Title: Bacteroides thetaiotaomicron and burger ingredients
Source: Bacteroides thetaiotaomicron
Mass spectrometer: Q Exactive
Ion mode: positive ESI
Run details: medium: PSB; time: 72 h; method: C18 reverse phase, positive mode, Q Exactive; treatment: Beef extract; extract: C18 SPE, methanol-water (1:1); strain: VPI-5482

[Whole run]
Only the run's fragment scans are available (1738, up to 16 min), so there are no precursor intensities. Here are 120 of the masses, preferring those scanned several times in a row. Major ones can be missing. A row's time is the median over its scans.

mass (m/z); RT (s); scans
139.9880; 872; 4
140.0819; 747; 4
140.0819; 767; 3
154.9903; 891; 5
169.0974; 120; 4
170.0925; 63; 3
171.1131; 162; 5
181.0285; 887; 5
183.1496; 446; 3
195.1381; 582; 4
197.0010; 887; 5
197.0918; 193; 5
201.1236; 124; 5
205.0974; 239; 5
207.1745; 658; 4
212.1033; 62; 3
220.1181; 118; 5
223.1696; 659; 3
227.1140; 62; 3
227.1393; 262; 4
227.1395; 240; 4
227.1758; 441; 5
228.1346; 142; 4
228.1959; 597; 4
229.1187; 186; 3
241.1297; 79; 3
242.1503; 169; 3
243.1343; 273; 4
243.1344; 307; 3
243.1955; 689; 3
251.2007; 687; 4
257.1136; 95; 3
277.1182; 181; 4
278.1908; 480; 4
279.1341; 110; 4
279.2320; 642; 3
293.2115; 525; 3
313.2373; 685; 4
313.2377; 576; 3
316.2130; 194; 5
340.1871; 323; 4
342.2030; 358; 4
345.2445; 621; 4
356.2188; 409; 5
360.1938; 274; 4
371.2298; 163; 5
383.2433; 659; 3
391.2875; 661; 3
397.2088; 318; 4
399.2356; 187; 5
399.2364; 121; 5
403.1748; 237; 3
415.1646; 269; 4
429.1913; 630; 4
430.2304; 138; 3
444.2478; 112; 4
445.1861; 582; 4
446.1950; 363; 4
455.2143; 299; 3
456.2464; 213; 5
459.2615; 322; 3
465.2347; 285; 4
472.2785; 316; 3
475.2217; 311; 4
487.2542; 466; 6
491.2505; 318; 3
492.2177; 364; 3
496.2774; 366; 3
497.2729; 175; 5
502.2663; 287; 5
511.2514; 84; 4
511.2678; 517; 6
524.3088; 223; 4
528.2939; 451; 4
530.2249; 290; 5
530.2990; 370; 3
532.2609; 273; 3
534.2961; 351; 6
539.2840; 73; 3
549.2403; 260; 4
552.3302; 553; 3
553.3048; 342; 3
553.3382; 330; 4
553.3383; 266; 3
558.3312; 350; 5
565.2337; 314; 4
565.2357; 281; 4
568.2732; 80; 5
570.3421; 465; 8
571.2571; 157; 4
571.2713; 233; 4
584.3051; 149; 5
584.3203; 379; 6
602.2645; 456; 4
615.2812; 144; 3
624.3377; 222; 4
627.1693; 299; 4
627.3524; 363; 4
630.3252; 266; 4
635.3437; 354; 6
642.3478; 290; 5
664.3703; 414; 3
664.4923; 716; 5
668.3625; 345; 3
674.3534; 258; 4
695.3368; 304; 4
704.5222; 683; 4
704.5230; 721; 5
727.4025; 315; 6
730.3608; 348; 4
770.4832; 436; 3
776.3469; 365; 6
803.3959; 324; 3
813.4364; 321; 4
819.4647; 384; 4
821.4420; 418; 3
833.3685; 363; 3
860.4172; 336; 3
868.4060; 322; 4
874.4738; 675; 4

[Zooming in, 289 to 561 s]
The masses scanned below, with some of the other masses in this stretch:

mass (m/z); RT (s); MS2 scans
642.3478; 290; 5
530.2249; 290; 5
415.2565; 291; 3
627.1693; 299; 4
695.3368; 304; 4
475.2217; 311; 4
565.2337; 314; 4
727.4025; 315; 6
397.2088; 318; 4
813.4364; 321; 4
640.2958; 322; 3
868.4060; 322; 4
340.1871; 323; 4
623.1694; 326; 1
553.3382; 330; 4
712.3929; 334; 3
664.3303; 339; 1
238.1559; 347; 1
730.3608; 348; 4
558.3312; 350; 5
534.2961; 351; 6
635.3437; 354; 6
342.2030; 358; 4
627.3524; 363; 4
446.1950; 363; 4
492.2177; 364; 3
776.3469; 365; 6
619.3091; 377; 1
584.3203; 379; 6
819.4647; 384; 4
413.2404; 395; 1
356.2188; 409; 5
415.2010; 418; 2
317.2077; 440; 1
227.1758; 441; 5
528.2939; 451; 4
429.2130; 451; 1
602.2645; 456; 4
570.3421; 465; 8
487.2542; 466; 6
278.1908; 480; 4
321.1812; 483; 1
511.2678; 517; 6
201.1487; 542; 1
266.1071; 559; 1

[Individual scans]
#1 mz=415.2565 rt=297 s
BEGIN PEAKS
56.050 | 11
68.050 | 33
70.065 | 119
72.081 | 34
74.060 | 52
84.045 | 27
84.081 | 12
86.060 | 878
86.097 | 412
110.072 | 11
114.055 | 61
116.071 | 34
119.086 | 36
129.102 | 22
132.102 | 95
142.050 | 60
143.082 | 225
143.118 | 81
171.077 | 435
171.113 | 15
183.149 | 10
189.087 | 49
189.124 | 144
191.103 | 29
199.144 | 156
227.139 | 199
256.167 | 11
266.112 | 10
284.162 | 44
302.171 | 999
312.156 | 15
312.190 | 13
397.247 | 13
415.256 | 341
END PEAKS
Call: C19H35N4O6+; most likely C19H34N4O6 as [M+H]+. No structure assigned. A better scan would help confirm this. Estimated probability 0.87.
Peaks: m/z 70.065 C4H8N+; m/z 74.060 C3H8NO+; m/z 86.060 C4H8NO+; m/z 86.097 C5H12N+; m/z 114.055 C5H8NO2+; m/z 132.102 C6H14NO2+; m/z 142.050 C6H8NO3+; m/z 143.082 C6H11N2O2+; m/z 143.118 C7H15N2O+; m/z 171.077 C7H11N2O3+; m/z 189.087 C7H13N2O4+; m/z 189.124 C8H17N2O3+; m/z 199.144 C10H19N2O2+; m/z 227.139 C11H19N2O3+; m/z 284.162 C13H22N3O4+; m/z 302.171 C13H24N3O5+; m/z 415.256 precursor

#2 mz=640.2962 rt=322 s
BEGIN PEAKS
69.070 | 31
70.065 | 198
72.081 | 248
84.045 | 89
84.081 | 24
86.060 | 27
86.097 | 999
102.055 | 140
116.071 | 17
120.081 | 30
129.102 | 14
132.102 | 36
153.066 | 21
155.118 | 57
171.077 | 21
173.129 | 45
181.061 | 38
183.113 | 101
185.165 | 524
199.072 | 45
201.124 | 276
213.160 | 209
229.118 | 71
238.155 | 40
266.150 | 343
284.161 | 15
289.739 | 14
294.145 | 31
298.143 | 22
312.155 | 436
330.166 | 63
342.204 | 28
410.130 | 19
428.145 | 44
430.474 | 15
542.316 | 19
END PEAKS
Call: C25H47N5O12P+; most likely C25H46N5O12P as [M+H]+. No structure assigned. Estimated probability 0.73.
Peaks: m/z 70.065 C4H8N+; m/z 72.081 C4H10N+; m/z 84.045 C4H6NO+; m/z 86.097 C5H12N+; m/z 102.055 C4H8NO2+; m/z 155.118 C8H15N2O+; m/z 173.129 C8H17N2O2+; m/z 183.113 C9H15N2O2+; m/z 185.165 C10H21N2O+; m/z 199.072 C8H11N2O4+; m/z 201.124 C9H17N2O3+; m/z 213.160 C11H21N2O2+; m/z 229.118 C10H17N2O4+; m/z 266.150 C13H20N3O3+; m/z 312.155 C14H22N3O5+; m/z 330.166 C14H24N3O6+

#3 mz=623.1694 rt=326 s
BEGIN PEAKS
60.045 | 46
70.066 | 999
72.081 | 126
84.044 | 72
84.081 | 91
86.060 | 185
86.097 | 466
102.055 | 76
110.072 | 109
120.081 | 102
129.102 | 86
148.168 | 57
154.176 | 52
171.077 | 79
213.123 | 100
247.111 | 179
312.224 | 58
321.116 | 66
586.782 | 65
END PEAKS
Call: Small ions: 120.081 C8H10N+, 110.072 C5H8N3+, 102.055 C4H8NO2+, 86.097 C5H12N+, 86.060 C4H8NO+, 84.081 C5H10N+, 84.044 C4H6NO+, 72.081 C4H10N+, 70.066 C4H8N+. Often a marker: 86.097 (leucine or isoleucine immonium), 70.066 (proline immonium); isomers are possible.

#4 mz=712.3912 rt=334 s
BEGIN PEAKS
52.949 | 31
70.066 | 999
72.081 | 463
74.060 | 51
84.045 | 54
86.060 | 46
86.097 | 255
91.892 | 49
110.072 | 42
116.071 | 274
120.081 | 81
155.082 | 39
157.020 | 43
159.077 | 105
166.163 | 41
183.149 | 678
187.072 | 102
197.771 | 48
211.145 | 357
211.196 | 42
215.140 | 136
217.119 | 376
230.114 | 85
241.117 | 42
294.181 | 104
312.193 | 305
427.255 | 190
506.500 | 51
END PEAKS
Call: Small ions: 159.077 C6H11N2O3+, 120.081 C8H10N+, 116.071 C5H10NO2+, 86.097 C5H12N+, 84.045 C4H6NO+, 74.060 C3H8NO+, 72.081 C4H10N+, 70.066 C4H8N+. Often a marker: 86.097 (leucine or isoleucine immonium), 70.066 (proline immonium); isomers are possible.

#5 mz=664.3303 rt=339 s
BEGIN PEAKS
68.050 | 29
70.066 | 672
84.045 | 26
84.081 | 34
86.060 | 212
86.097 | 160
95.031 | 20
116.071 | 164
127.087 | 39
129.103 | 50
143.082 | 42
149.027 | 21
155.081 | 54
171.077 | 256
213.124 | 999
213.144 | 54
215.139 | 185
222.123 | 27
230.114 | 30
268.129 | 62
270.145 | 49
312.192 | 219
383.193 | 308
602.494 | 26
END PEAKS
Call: Small ions: 171.077 C7H11N2O3+, 155.081 C7H11N2O2+, 129.103 C6H13N2O+, 116.071 C5H10NO2+, 86.097 C5H12N+, 86.060 C4H8NO+, 70.066 C4H8N+. Often a marker: 86.097 (leucine or isoleucine immonium), 70.066 (proline immonium); isomers are possible. Ranked ion formulas (unconfirmed): C29H50N3O14+, score 0.19.

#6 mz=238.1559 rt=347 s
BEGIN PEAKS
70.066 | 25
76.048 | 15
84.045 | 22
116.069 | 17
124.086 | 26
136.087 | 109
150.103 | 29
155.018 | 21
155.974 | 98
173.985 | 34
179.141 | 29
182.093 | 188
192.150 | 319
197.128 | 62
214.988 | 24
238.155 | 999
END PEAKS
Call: C12H20N3O2+; most likely C12H19N3O2 as [M+H]+. No structure assigned. Estimated probability 0.81.
Chance of each structure for C12H19N3O2 [M+H]+: Cc1cc(C)nc(N(CC(=O)O)CC(C)C)n1 0.17; Cc1ncc(N(CC(=O)O)CC(C)C)nc1C 0.03; not listed 0.80
Peaks: m/z 70.066 C4H8N+; m/z 84.045 C4H6NO+; m/z 124.086 C6H10N3+; m/z 136.087 C7H10N3+; m/z 150.103 C8H12N3+ (C4H8O2 lost); m/z 182.093 C8H12N3O2+ (C4H8 lost); m/z 192.150 C11H18N3+ (CH2O2 lost); m/z 197.128 C10H17N2O2+ (C2H3N lost); m/z 238.155 precursor

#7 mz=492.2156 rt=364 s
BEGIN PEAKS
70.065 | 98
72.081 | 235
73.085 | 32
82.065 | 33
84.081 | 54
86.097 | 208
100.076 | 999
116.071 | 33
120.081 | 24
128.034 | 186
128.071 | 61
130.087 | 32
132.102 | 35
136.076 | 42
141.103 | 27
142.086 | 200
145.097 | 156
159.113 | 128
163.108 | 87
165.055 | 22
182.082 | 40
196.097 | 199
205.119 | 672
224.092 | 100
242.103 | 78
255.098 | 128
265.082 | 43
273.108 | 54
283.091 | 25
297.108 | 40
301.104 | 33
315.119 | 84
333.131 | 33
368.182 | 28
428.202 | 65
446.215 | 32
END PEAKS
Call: Small ions: 163.108 C6H15N2O3+, 145.097 C6H13N2O2+, 142.086 C7H12NO2+, 128.071 C6H10NO2+, 128.034 C5H6NO3+, 100.076 C5H10NO+, 86.097 C5H12N+, 84.081 C5H10N+, 72.081 C4H10N+, 70.065 C4H8N+. Often a marker: 86.097 (leucine or isoleucine immonium); isomers are possible.

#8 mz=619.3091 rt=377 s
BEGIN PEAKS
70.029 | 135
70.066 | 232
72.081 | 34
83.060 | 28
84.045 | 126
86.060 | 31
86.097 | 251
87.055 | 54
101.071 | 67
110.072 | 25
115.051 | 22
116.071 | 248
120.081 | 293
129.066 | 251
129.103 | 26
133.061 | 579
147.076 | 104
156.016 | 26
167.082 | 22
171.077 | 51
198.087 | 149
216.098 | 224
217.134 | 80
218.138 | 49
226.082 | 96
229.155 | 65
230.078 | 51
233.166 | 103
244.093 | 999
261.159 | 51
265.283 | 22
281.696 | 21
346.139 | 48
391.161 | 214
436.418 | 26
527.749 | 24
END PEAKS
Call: Small ions: 147.076 C5H11N2O3+, 129.066 C5H9N2O2+, 120.081 C8H10N+, 116.071 C5H10NO2+, 101.071 C4H9N2O+, 87.055 C3H7N2O+, 86.097 C5H12N+, 84.045 C4H6NO+, 70.066 C4H8N+, 70.029 C3H4NO+. Often a marker: 120.081 (phenylalanine immonium), 86.097 (leucine or isoleucine immonium), 70.066 (proline immonium); isomers are possible.

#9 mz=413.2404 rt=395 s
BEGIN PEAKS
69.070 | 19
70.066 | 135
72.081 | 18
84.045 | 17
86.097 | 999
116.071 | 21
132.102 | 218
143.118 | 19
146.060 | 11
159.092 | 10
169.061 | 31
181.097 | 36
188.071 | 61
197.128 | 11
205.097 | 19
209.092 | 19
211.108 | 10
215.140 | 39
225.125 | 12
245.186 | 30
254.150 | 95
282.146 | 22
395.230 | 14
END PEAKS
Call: C19H33N4O6+; most likely C19H32N4O6 as [M+H]+. No structure assigned. Estimated probability 0.77.
Peaks: m/z 70.066 C4H8N+; m/z 86.097 C5H12N+; m/z 132.102 C6H14NO2+; m/z 188.071 C11H10NO2+; m/z 254.150 C12H20N3O3+

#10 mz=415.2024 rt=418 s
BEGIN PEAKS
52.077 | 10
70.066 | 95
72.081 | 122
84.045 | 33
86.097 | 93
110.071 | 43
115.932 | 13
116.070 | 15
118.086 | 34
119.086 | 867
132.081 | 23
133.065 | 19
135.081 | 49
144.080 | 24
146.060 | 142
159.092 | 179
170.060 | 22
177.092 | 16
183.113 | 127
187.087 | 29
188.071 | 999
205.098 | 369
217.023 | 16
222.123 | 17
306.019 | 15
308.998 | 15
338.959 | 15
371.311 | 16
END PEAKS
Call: Ranked ion formulas (unconfirmed): C26H27N2O3+, score 0.60. If right, neutral C26H26N2O3, [M+H]+. Under C26H27N2O3+: peaks explained: 205.098 C11H13N2O2+, 188.071 C11H10NO2+, 183.113 C9H15N2O2+, 159.092 C10H11N2+, 146.060 C9H8NO+, 135.081 C9H11O+, 119.086 C9H11+, 86.097 C5H12N+, 72.081 C4H10N+, 70.066 C4H8N+.

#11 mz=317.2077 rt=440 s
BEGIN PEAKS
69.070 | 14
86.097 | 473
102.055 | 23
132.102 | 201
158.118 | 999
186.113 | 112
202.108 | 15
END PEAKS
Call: C15H29N2O5+; most likely C15H28N2O5 as [M+H]+. No structure assigned. Estimated probability 0.99. Class: Carboxylic acids and derivatives.
Peaks: m/z 86.097 C5H12N+; m/z 132.102 C6H14NO2+; m/z 158.118 C8H16NO2+; m/z 186.113 C9H16NO3+

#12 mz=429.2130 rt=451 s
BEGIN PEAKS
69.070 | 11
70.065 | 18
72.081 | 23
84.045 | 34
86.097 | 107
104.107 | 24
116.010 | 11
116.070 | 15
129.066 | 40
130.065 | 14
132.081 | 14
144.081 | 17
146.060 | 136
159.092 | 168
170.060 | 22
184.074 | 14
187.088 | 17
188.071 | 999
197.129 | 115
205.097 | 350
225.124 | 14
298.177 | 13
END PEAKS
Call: Tentative composition C22H29N4O5+. Estimated probability 0.82.
Peaks: m/z 86.097 C5H12N+; m/z 146.060 C9H8NO+; m/z 159.092 C10H11N2+; m/z 188.071 C11H10NO2+; m/z 197.129 C10H17N2O2+; m/z 205.097 C11H13N2O2+

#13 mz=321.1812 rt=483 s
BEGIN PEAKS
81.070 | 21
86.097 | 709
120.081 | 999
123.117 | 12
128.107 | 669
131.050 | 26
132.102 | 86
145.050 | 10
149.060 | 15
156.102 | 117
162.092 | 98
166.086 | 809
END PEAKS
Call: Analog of Phe-C6:0 (CCCCCC(=O)NC(Cc1ccccc1)C(=O)O); mass difference +57.0215, +C2H3NO. 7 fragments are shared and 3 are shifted. So [M+H]+ of C17H24N2O4. The scaffold is a hypothesis.
Peaks: m/z 81.070 C6H9+; m/z 86.097 C5H12N+; m/z 120.081 C8H10N+; m/z 123.117 C9H15+; m/z 128.107 C7H14NO+; m/z 132.102 C6H14NO2+; m/z 149.060 C9H9O2+; m/z 156.102 C8H14NO2+; m/z 162.092 C10H12NO+; m/z 166.086 C9H12NO2+

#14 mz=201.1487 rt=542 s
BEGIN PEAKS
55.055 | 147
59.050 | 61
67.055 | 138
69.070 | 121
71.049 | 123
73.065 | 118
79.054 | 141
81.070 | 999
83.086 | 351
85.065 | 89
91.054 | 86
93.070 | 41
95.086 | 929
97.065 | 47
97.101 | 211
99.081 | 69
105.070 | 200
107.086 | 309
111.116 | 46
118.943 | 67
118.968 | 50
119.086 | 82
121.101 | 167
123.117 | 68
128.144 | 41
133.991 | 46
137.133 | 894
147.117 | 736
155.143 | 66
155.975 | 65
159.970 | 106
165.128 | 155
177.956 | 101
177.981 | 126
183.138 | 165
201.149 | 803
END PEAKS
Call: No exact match. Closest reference: FA 12:2;O2 ([M+H]+ 229.1434), shifted by -27.9949 (-CO). 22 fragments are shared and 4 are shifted. So [M+H]+ of C11H20O3. The scaffold is a hypothesis.
Peaks: m/z 55.055 C4H7+; m/z 67.055 C5H7+; m/z 69.070 C5H9+; m/z 71.049 C4H7O+; m/z 73.065 C4H9O+; m/z 79.054 C6H7+; m/z 81.070 C6H9+; m/z 83.086 C6H11+; m/z 85.065 C5H9O+; m/z 91.054 C7H7+; m/z 93.070 C7H9+; m/z 95.086 C7H11+; m/z 97.065 C6H9O+; m/z 99.081 C6H11O+; m/z 105.070 C8H9+; m/z 107.086 C8H11+; m/z 119.086 C9H11+; m/z 121.101 C9H13+; m/z 123.117 C9H15+ (C2H6O3 lost); m/z 137.133 C10H17+ (CH2O2 + H2O lost); m/z 147.117 C11H15+ (3 H2O lost); m/z 155.143 C10H19O+ (CH2O2 lost); m/z 165.128 C11H17O+ (2 H2O lost); m/z 183.138 C11H19O2+ (H2O lost); m/z 201.149 precursor

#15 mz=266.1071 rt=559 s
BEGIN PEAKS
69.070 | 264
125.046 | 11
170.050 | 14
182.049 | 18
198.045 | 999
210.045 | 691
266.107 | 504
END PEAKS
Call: C11H16N5OS+; most likely C11H15N5OS as [M+H]+. No structure assigned. Estimated probability 0.97.
Chance of each structure for C11H15N5OS [M+H]+: CSc1nc(NCC=C(C)C)c2[nH]c(=O)[nH]c2n1 (in silico) 0.14; not listed 0.86
Peaks: m/z 69.070 C5H9+; m/z 198.045 C6H8N5OS+ (C5H8 lost); m/z 210.045 C7H8N5OS+ (C4H8 lost); m/z 266.107 precursor

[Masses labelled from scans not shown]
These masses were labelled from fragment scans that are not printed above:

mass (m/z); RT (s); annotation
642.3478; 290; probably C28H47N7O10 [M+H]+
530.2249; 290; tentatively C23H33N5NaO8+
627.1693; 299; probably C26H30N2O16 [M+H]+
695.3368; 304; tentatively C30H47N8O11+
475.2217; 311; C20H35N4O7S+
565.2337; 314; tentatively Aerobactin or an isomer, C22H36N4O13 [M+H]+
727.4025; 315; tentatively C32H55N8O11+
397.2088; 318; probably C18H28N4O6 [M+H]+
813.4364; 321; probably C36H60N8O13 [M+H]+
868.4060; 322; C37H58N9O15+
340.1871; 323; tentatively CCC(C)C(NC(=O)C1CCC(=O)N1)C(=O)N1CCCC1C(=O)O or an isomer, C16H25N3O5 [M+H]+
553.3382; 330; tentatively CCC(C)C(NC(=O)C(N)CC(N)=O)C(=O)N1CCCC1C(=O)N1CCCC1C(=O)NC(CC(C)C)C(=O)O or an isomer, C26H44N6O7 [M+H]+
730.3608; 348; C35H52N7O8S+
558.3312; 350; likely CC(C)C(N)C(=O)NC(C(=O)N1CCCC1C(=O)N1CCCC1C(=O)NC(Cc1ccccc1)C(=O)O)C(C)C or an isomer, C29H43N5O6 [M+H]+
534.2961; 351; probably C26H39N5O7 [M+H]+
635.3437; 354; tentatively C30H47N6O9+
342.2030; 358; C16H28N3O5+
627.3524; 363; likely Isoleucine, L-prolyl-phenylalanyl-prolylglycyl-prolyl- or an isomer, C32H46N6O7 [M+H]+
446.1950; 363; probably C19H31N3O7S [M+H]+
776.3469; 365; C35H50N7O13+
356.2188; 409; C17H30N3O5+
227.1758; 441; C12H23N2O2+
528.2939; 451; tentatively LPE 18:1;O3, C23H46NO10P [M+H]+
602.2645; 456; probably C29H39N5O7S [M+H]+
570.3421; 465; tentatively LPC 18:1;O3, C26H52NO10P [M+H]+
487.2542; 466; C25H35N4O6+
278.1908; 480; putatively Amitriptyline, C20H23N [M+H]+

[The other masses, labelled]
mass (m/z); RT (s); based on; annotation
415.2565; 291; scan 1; probably C19H34N4O6 [M+H]+
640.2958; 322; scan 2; probably C25H46N5O12P [M+H]+
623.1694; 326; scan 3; no label
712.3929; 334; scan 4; no label
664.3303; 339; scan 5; no label
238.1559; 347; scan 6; probably C12H19N3O2 [M+H]+
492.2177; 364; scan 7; no label
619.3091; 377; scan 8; no label
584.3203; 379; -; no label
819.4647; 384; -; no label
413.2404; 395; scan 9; probably C19H32N4O6 [M+H]+
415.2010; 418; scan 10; no label
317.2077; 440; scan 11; probably C15H28N2O5 [M+H]+
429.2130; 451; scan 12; tentatively C22H29N4O5+
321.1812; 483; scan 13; probably C17H24N2O4 [M+H]+
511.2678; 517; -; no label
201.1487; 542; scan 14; probably C11H20O3 [M+H]+
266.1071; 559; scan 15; probably C11H15N5OS [M+H]+